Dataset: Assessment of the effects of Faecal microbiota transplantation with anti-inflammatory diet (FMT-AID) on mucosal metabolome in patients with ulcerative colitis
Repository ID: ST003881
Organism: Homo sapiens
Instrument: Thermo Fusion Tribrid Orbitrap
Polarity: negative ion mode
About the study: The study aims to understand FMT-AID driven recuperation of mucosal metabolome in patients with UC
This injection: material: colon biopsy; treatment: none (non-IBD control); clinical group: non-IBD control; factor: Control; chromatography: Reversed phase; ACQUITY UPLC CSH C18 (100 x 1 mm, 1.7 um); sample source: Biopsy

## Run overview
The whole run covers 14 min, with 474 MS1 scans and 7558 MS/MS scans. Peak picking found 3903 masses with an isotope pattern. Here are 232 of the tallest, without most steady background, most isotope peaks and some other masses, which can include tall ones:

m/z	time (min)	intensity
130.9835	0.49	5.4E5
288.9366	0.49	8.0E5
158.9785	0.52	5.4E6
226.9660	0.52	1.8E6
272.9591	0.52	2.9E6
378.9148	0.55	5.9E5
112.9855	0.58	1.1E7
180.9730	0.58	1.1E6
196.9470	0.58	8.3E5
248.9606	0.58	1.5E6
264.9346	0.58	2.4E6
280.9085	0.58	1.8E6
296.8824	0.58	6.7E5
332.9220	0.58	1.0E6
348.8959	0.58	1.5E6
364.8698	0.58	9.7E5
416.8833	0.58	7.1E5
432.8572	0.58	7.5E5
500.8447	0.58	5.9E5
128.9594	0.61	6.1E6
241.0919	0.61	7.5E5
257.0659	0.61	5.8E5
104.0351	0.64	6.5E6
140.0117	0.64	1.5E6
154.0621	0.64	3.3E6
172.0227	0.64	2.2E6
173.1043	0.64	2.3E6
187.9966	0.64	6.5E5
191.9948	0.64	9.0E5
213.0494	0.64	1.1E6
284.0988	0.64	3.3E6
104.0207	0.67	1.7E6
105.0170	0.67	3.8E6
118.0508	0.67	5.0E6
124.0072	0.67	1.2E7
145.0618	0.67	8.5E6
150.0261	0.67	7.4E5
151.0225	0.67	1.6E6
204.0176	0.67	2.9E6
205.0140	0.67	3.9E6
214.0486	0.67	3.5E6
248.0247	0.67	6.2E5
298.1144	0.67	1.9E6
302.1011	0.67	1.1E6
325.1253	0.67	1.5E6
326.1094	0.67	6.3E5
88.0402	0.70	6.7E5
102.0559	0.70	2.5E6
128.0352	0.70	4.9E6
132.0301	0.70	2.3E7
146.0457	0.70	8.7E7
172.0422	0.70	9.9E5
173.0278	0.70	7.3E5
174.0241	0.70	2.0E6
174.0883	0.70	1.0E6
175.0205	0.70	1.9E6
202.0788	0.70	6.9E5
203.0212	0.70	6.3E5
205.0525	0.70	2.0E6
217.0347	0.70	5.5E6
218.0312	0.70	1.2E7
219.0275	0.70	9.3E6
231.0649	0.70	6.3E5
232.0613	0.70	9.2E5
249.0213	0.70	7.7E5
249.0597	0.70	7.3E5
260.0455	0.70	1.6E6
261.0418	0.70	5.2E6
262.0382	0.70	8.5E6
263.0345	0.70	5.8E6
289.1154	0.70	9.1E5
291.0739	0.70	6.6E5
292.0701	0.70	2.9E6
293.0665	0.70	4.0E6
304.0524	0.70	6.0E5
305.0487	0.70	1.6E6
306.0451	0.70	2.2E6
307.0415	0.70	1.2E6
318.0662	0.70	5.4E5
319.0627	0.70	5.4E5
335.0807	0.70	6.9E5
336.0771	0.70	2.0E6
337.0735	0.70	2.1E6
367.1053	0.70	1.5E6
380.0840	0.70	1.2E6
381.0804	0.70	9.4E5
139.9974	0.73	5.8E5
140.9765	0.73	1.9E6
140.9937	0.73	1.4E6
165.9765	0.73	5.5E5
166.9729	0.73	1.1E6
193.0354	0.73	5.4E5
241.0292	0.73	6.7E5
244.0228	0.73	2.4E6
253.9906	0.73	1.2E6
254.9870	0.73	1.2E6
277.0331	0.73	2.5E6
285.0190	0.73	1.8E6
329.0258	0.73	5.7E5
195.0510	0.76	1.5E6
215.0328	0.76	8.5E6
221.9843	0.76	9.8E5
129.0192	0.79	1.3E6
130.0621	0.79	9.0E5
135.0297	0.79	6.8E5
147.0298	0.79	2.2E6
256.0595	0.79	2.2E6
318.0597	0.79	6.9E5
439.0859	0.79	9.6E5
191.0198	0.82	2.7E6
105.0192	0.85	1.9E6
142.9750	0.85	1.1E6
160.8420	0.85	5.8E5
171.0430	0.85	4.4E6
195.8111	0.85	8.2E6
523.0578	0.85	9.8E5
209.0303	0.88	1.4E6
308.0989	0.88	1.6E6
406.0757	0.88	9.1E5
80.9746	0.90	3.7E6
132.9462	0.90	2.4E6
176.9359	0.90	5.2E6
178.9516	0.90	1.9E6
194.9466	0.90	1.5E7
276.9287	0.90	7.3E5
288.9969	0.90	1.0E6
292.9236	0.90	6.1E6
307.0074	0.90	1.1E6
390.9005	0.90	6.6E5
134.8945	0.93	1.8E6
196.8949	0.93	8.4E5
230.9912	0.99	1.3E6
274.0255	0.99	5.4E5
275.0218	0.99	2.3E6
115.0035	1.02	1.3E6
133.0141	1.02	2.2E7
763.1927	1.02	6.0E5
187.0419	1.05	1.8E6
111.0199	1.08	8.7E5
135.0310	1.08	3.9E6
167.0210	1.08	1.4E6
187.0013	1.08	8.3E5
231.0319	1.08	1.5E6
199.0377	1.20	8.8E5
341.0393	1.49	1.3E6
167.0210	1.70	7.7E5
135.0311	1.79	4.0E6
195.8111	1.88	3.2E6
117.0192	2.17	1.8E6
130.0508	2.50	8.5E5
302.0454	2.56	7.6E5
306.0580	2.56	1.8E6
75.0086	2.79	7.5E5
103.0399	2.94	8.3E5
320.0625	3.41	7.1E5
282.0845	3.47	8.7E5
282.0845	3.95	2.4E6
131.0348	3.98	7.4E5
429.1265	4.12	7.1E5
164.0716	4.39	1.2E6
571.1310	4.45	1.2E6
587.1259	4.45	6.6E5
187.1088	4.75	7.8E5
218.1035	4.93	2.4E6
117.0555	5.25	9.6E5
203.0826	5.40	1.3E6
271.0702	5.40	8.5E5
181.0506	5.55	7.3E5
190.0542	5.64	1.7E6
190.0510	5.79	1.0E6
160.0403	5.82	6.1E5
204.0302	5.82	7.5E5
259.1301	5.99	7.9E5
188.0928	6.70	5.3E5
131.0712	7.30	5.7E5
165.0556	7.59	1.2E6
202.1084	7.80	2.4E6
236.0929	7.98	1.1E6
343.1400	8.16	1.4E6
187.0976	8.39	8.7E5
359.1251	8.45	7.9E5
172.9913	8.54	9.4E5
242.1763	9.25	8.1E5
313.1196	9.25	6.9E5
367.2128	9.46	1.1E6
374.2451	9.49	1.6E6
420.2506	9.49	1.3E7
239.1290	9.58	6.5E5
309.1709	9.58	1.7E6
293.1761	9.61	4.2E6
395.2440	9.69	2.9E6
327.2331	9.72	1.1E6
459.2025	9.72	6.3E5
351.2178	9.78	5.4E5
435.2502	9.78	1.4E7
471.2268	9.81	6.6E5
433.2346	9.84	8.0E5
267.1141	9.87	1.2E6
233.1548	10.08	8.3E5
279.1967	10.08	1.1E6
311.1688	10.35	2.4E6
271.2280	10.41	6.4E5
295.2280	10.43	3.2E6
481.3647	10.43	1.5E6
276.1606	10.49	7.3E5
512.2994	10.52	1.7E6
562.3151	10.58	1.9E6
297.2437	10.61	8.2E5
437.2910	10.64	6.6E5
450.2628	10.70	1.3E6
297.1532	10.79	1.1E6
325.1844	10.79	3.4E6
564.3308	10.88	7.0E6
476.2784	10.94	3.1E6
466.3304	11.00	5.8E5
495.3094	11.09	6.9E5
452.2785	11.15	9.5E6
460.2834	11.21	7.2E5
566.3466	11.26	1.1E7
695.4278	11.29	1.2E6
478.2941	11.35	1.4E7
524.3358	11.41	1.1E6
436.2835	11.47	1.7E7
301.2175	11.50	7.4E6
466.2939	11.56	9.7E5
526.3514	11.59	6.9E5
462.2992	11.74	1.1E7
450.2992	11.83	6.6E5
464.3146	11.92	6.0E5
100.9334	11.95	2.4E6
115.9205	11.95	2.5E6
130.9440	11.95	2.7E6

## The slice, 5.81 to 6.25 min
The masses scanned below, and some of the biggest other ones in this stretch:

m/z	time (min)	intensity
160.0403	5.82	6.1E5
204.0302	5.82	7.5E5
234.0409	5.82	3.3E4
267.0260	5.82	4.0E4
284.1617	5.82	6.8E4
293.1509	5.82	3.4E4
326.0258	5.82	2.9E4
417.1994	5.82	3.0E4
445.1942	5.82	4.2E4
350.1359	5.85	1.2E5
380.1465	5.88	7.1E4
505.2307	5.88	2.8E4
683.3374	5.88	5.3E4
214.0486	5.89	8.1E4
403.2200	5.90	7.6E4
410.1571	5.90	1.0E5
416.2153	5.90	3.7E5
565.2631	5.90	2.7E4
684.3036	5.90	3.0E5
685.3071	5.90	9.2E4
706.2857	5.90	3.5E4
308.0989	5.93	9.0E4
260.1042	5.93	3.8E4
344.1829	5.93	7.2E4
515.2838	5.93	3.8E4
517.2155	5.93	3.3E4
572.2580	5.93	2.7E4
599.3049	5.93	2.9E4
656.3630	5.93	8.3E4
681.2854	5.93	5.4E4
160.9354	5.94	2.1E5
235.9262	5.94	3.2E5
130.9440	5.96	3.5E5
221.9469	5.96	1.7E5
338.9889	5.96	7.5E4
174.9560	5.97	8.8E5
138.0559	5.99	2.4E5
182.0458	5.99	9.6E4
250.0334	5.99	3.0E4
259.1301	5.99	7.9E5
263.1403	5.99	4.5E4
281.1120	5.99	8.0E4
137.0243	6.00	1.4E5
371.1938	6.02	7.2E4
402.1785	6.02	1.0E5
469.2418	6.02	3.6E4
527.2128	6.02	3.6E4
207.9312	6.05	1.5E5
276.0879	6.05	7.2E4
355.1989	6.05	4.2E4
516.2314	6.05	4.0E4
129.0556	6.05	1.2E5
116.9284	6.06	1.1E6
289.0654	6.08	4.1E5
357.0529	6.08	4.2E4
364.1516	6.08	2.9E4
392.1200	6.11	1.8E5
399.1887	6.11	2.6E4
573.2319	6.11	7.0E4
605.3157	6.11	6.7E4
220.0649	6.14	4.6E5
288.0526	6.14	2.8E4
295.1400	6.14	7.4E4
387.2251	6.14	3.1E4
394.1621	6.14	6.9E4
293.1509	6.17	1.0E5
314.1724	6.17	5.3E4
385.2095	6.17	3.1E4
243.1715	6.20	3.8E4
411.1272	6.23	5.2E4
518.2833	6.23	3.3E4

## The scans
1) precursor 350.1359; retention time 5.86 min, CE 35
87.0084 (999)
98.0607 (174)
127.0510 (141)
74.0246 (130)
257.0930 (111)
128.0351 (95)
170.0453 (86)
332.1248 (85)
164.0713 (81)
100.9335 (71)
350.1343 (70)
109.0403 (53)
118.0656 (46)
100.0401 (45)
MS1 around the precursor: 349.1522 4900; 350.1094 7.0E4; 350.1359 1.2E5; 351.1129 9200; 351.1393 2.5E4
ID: Ion C16H20N3O6-, likely [M-H]- of C16H21N3O6; structure open.
Assigned peaks: 350.1343: C16H20N3O6- (precursor); 332.1248: C16H18N3O5-; 257.0930: C14H13N2O3-; 170.0453: C7H8NO4-; 164.0713: C9H10NO2-; 128.0351: C5H6NO3-; 127.0510: C5H7N2O2-; 118.0656: C8H8N-; 109.0403: C5H5N2O-; 100.0401: C4H6NO2-; 98.0607: C5H8NO-; 87.0084: C3H3O3-; 74.0246: C2H4NO2-
Structure candidates for C16H21N3O6 [M-H]-, most likely first: Glu-Phe-Gly, NC(CCC(=O)O)C(=O)NC(Cc1ccccc1)C(=O)NCC(=O)O 13%; none of these 87%

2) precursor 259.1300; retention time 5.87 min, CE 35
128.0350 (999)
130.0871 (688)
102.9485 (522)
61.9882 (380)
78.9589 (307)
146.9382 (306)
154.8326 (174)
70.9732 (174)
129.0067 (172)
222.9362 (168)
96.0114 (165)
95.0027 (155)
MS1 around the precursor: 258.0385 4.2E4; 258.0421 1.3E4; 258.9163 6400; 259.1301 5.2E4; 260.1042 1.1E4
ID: The ion is C11H19N2O5-. Class: Carboxylic acids and derivatives.
Assigned peaks: 130.0871: C6H12NO2-; 129.0067: C4H3NO4-•; 128.0350: C5H6NO3-

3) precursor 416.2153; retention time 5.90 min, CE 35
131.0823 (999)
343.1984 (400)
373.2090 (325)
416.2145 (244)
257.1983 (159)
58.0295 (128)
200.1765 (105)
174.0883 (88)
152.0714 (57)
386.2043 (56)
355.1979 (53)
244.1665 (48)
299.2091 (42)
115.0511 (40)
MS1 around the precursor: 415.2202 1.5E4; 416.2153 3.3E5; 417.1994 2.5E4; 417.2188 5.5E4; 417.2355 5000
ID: Ion C17H30N5O7-, likely [M-H]- of C17H31N5O7; structure open.
Assigned peaks: 416.2145: C17H30N5O7- (precursor); 386.2043: C16H28N5O6-; 373.2090: C16H29N4O6-; 355.1979: C16H27N4O5-; 343.1984: C15H27N4O5-; 257.1983: C12H25N4O2-; 244.1665: C11H22N3O3-; 200.1765: C10H22N3O-; 174.0883: C6H12N3O3-; 152.0714: C8H10NO2-; 131.0823: C5H11N2O2-; 115.0511: C4H7N2O2-; 58.0295: C2H4NO-

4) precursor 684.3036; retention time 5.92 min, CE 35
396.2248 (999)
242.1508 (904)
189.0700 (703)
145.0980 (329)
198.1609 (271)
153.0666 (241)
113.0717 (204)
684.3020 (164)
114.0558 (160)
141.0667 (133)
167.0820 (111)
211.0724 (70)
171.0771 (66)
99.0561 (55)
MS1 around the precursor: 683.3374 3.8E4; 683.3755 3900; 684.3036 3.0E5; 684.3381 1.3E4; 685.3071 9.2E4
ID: Ion C29H46N7O10S-, likely [M-H]- of C29H47N7O10S; structure open. Class: Polypeptides.
Assigned peaks: 684.3020: C29H46N7O10S- (precursor); 396.2248: C18H30N5O5-; 242.1508: C11H20N3O3-; 198.1609: C10H20N3O-; 171.0771: C7H11N2O3-; 167.0820: C8H11N2O2-; 153.0666: C7H9N2O2-; 145.0980: C6H13N2O2-; 141.0667: C6H9N2O2-; 114.0558: C5H8NO2-; 113.0717: C5H9N2O-; 99.0561: C4H7N2O-
Structure candidates for C29H47N7O10S [M-H]-, most likely first: CSCCC(NC(C)=O)C(=O)NC(CC(=O)O)C(=O)N1CCCC1C(=O)NCC(=O)N1CCCC1C(=O)NC(CCCCN)C(=O)O (in silico) 19%; none of these 81%

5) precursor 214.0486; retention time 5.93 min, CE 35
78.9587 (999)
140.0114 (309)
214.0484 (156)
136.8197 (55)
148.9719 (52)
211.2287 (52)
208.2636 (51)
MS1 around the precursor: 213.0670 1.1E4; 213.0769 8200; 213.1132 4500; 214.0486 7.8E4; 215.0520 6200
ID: The ion is C5H13NO6P-.
Assigned peaks: 214.0484: C5H13NO6P- (precursor); 140.0114: C2H7NO4P-; 78.9587: O3P-

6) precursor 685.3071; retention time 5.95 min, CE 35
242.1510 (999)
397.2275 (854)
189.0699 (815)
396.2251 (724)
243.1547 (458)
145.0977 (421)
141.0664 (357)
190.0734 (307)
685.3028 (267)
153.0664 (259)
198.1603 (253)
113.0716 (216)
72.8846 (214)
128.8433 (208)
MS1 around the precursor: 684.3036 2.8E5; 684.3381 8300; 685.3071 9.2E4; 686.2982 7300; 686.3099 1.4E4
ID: Ion C29H46N7O10S-, likely [M-H]- of C29H47N7O10S; structure open. Class: Polypeptides. What was isolated is the M+1 isotope of that ion.

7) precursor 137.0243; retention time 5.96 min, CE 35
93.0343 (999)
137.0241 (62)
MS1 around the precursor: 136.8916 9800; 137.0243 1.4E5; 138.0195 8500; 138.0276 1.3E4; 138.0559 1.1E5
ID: The ion is C7H5O3-.
Assigned peaks: 137.0241: C7H5O3- (precursor); 93.0343: C6H5O-
Structure candidates for C7H6O3 [M-H]-, most likely first: Salicylic acid, O=C(O)c1ccccc1O 8%; 4-Hydroxybenzoic acid, O=C(O)c1ccc(O)cc1 6%; 7-oxabicyclo[4.1.0]hepta-2,4-diene-2-carboxylic acid, O=C(O)C1=CC=CC2OC12 6%; 3-hydroxybenzoic acid, O=C(O)c1cccc(O)c1 4%; none of these 76%

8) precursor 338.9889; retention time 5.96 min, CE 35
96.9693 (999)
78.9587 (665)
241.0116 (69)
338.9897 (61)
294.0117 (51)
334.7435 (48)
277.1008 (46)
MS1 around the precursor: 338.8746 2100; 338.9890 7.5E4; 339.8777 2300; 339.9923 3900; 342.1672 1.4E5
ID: Ion C6H13O12P2-, likely [M-H]- of C6H14O12P2; structure open. Class: Organooxygen compounds.
Assigned peaks: 338.9897: C6H13O12P2- (precursor); 241.0116: C6H10O8P-; 96.9693: H2O4P-; 78.9587: O3P-

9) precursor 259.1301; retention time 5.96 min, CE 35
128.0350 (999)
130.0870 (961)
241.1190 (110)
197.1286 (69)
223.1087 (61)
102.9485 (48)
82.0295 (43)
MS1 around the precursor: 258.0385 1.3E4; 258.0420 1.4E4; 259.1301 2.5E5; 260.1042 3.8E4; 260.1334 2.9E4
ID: [M-H]- of gamma-Glutamylleucine (C11H20N2O5); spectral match. OC(=O)C(N)CCC(=O)NC(CC(C)C)C(=O)O Isomers are not excluded. (Organic acids and derivatives / Carboxylic acids and derivatives).
Assigned peaks: 241.1190: C11H17N2O4-; 223.1087: C11H15N2O3-; 197.1286: C10H17N2O2-; 130.0870: C6H12NO2-; 128.0350: C5H6NO3-; 82.0295: C4H4NO-

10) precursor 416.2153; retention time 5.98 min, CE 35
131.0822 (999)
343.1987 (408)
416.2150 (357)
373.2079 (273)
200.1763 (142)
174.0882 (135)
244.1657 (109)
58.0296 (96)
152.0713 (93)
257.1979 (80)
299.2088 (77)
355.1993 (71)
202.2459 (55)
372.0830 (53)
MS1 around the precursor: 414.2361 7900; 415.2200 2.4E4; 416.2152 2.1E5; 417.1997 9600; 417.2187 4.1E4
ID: Ion C17H30N5O7-, likely [M-H]- of C17H31N5O7; structure open. Class: Polypeptides.
Assigned peaks: 416.2150: C17H30N5O7- (precursor); 373.2079: C16H29N4O6-; 343.1987: C15H27N4O5-; 299.2088: C14H27N4O3-; 257.1979: C12H25N4O2-; 244.1657: C11H22N3O3-; 200.1763: C10H22N3O-; 174.0882: C6H12N3O3-; 152.0713: C8H10NO2-; 131.0822: C5H11N2O2-; 58.0296: C2H4NO-

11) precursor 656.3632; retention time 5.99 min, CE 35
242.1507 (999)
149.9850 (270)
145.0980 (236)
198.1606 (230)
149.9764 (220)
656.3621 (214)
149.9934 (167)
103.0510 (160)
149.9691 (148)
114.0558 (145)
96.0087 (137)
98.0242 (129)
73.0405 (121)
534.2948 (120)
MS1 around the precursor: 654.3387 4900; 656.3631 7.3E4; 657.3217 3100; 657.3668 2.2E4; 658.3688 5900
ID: Unknown.

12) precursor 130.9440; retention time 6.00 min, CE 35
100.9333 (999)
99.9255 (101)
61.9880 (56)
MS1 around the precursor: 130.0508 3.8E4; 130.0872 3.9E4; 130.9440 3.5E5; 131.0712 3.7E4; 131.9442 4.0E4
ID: Reads as inorganic or metal-containing ion.

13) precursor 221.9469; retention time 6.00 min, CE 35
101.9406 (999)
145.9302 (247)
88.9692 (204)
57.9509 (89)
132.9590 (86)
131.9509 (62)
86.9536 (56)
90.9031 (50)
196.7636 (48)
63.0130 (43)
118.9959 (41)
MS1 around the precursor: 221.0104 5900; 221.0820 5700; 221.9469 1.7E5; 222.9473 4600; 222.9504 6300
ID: Reads as inorganic or metal-containing ion.

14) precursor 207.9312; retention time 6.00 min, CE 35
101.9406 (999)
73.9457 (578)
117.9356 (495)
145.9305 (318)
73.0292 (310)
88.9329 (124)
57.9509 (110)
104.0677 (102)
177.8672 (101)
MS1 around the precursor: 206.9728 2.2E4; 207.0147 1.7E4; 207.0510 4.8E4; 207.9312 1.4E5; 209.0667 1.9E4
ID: Reads as inorganic or metal-containing ion.

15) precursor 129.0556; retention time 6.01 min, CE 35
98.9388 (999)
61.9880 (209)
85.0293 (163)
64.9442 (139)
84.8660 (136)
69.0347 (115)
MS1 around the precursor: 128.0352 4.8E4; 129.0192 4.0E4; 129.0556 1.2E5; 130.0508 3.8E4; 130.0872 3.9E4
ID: Best ion formula, uncertain: C6H9O3-. This scan alone may not settle the call. Much of the strong signal is not assigned to this ion.

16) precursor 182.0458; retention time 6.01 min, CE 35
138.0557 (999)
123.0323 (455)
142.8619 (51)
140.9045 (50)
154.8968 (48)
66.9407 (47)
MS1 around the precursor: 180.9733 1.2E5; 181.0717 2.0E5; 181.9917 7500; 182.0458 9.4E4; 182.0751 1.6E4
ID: Ion C8H8NO4-, likely [M-H]- of C8H9NO4; structure open.
Assigned peaks: 138.0557: C7H8NO2-; 123.0323: C6H5NO2-•
Structure candidates for C8H9NO4 [M-H]-, most likely first: Dihydroxyphenylglycine, NC(C(=O)O)c1cc(O)cc(O)c1 33%; 5-Methoxy-3-hydroxyanthranilate, COc1cc(O)c(N)c(C(=O)O)c1 4%; none of these 63%

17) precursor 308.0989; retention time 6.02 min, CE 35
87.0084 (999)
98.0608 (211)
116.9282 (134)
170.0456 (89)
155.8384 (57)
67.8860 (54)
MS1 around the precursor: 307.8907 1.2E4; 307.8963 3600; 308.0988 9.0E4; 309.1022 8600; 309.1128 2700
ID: [M-H]- of C11H19NO9; best candidate, uncertain: N-acetylneuraminate, CC(=O)NC1C(O)CC(O)(C(=O)O)OC1C(O)C(O)CO. Class: Organooxygen compounds.
Assigned peaks: 170.0456: C7H8NO4-; 98.0608: C5H8NO-; 87.0084: C3H3O3-
Structure candidates for C11H19NO9 [M-H]-, most likely first: N-acetylneuraminate, CC(=O)NC1C(O)CC(O)(C(=O)O)OC1C(O)C(O)CO 52%; Aceneuramic acid, CC(=O)NC(C(O)CC(=O)C(=O)O)C(O)C(O)C(O)CO 8%; none of these 40%

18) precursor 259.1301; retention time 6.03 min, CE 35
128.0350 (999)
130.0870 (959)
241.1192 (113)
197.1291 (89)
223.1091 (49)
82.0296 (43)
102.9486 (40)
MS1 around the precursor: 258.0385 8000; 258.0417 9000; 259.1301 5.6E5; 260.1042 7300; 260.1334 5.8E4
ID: The ion is C11H19N2O5-. Class: Carboxylic acids and derivatives.
Assigned peaks: 241.1192: C11H17N2O4-; 223.1091: C11H15N2O3-; 197.1291: C10H17N2O2-; 130.0870: C6H12NO2-; 128.0350: C5H6NO3-; 82.0296: C4H4NO-

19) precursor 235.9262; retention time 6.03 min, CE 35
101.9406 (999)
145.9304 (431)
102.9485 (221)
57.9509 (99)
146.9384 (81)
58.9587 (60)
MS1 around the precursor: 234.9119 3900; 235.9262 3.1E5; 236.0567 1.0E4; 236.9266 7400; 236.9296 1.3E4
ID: Reads as inorganic or metal-containing ion.

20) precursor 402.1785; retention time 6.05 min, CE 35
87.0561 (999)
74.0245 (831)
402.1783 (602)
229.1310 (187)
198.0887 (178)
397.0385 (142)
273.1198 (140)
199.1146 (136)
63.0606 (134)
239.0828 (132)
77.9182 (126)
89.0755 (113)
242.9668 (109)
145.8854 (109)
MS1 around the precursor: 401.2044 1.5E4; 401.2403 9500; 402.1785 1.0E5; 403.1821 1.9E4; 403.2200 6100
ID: Best ion formula, uncertain: C19H24N5O5-.
Assigned peaks: 402.1783: C19H24N5O5- (precursor); 273.1198: C10H17N4O5-; 239.0828: C14H11N2O2-; 198.0887: C8H12N3O3-; 87.0561: C3H7N2O-; 74.0245: C2H4NO2-

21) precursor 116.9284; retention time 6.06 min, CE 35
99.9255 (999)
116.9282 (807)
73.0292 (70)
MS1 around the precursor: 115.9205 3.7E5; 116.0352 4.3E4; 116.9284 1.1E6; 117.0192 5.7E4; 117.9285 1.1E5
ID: Reads as inorganic or metal-containing ion.

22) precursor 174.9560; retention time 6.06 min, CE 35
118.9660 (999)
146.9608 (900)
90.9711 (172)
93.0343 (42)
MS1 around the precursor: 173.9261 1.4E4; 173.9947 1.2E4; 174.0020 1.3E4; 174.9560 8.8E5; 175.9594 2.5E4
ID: Probably not a sample metabolite as such: calcium adduct ion, CaC3H3O6-.

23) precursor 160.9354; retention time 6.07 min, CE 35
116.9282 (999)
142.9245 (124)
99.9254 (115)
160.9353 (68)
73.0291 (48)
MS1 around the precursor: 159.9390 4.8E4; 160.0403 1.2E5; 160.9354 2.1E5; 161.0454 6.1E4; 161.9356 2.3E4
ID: Reads as inorganic or metal-containing ion.

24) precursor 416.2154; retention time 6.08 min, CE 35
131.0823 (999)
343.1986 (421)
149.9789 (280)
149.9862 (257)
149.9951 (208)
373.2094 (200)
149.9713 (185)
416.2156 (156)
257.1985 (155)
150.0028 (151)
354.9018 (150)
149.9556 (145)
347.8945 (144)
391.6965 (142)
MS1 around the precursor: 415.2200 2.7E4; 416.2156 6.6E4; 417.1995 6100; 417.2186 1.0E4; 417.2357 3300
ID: Ion C17H30N5O7-, likely [M-H]- of C17H31N5O7; structure open. This scan alone may not settle the call.
Assigned peaks: 416.2156: C17H30N5O7- (precursor); 373.2094: C16H29N4O6-; 343.1986: C15H27N4O5-; 257.1985: C12H25N4O2-; 131.0823: C5H11N2O2-

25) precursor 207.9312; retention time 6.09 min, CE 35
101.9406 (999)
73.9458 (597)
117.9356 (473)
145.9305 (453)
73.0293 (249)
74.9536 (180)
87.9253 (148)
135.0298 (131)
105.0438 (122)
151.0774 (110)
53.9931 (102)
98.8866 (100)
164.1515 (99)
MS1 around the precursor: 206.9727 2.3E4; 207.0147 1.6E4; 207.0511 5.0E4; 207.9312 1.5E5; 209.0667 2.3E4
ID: Reads as inorganic or metal-containing ion.

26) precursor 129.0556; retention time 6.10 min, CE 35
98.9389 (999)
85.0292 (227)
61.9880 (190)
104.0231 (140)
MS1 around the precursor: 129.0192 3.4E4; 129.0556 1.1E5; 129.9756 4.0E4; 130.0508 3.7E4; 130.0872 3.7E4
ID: Best ion formula, uncertain: C6H9O3-. Much of the strong signal is not assigned to this ion.

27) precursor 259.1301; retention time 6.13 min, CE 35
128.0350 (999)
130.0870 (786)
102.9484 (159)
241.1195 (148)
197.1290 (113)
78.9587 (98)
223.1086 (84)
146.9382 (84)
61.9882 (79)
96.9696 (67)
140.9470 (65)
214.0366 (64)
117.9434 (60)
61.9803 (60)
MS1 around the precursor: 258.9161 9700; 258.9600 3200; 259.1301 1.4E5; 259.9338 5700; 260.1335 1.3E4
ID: Putatively gamma-Glutamylleucine (C11H20N2O5, [M-H]-): CC(C)CC(NC(=O)CCC(N)C(=O)O)C(=O)O Regioisomers cannot be ruled out by MS2. Compound class: Organic acids and derivatives / Carboxylic acids and derivatives.
Assigned peaks: 241.1195: C11H17N2O4-; 223.1086: C11H15N2O3-; 197.1290: C10H17N2O2-; 130.0870: C6H12NO2-; 128.0350: C5H6NO3-

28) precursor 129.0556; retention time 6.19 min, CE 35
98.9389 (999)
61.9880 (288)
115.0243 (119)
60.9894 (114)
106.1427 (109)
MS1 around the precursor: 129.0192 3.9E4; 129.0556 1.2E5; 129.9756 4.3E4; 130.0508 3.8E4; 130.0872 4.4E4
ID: Best ion formula, uncertain: C6H9O3-. This scan alone may not settle the call. Much of the strong signal is not assigned to this ion.

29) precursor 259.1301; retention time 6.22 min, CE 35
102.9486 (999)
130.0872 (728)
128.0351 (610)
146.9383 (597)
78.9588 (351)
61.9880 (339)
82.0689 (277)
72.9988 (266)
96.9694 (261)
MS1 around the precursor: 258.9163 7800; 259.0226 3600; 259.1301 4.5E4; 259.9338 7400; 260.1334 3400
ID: The ion is C11H19N2O5-. This scan alone may not settle the call. Much of the strong signal is not assigned to this ion.

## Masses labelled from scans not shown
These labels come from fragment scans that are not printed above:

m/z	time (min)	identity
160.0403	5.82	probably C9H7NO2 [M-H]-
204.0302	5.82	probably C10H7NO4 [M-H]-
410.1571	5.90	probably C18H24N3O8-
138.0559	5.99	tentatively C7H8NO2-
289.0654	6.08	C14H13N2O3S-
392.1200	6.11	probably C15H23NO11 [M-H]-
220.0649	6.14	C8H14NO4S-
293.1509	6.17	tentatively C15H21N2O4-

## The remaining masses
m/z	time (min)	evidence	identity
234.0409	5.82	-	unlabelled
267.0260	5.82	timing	probably [M+NO3]- of the molecule that gives 204.0302 (C10H7NO4)
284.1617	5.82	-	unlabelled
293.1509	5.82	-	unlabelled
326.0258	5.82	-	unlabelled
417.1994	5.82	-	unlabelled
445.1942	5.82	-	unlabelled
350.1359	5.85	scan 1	probably C16H21N3O6 [M-H]-
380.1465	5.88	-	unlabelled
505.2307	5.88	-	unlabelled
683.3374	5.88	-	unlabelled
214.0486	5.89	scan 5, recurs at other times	C5H13NO6P- (perhaps background, or a peak's tail)
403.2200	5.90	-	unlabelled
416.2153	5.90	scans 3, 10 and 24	probably C17H31N5O7 [M-H]-
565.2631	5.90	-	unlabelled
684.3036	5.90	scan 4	probably C29H47N7O10S [M-H]-
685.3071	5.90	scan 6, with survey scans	probably an isotope peak of 684.3036
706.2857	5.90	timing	probably [M+Na-2H]- of the molecule that gives 684.3036 (C29H47N7O10S)
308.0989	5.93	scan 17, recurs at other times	tentatively N-acetylneuraminate, C11H19NO9 [M-H]- (perhaps background, or a peak's tail)
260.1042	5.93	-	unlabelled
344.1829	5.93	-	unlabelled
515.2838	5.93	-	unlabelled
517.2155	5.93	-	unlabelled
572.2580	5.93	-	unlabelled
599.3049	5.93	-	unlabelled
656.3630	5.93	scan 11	unlabelled
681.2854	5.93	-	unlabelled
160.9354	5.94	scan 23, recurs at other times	probably an inorganic or metal-containing ion (perhaps background, or a peak's tail)
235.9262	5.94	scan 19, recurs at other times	probably an inorganic or metal-containing ion (perhaps background, or a peak's tail)
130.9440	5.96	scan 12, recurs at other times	probably an inorganic or metal-containing ion (perhaps background, or a peak's tail)
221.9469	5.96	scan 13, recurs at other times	probably an inorganic or metal-containing ion (perhaps background, or a peak's tail)
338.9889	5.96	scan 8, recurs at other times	probably C6H14O12P2 [M-H]- (perhaps background, or a peak's tail)
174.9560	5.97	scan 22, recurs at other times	probably a calcium adduct ion (perhaps background, or a peak's tail)
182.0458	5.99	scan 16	probably C8H9NO4 [M-H]-
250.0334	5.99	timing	probably [M-H+HCOONa]- of the molecule that gives 182.0458 (C8H9NO4)
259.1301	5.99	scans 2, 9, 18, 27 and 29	putatively gamma-Glutamylleucine or an isomer, C11H20N2O5 [M-H]-
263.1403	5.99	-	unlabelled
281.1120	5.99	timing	probably [M+Na-2H]- of the molecule that gives 259.1301 (putatively gamma-Glutamylleucine or an isomer)
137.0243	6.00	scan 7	C7H5O3-
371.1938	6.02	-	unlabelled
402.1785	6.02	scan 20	tentatively C19H24N5O5-
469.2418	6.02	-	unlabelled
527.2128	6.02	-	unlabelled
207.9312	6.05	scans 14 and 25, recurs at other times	probably an inorganic or metal-containing ion (perhaps background, or a peak's tail)
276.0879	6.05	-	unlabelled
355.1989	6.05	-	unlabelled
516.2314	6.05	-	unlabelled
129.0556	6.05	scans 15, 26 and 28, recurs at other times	tentatively C6H9O3- (the spectrum may be mixed) (perhaps background, or a peak's tail)
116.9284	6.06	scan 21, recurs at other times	probably an inorganic or metal-containing ion (perhaps background, or a peak's tail)
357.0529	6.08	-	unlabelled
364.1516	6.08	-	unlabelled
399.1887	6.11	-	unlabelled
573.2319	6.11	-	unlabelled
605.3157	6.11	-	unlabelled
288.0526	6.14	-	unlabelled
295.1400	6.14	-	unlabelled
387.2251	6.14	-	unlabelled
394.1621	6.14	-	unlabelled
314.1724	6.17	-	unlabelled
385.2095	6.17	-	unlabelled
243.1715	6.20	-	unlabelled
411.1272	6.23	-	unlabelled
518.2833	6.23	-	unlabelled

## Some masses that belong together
- At 5.82 min, 2 masses probably come from one molecule, C10H7NO4: 204.0302 [M-H]- and 267.0260 [M+NO3]-.
- At 5.90 min, 2 masses probably come from one molecule, C29H47N7O10S: 684.3036 [M-H]- and 706.2857 [M+Na-2H]-.
- At 5.99 min, 2 masses probably come from one molecule, putatively gamma-Glutamylleucine or an isomer (C11H20N2O5): 259.1301 [M-H]- and 281.1120 [M+Na-2H]-.
- At 5.99 min, 2 masses probably come from one molecule, C8H9NO4: 182.0458 [M-H]- and 250.0334 [M-H+HCOONa]-.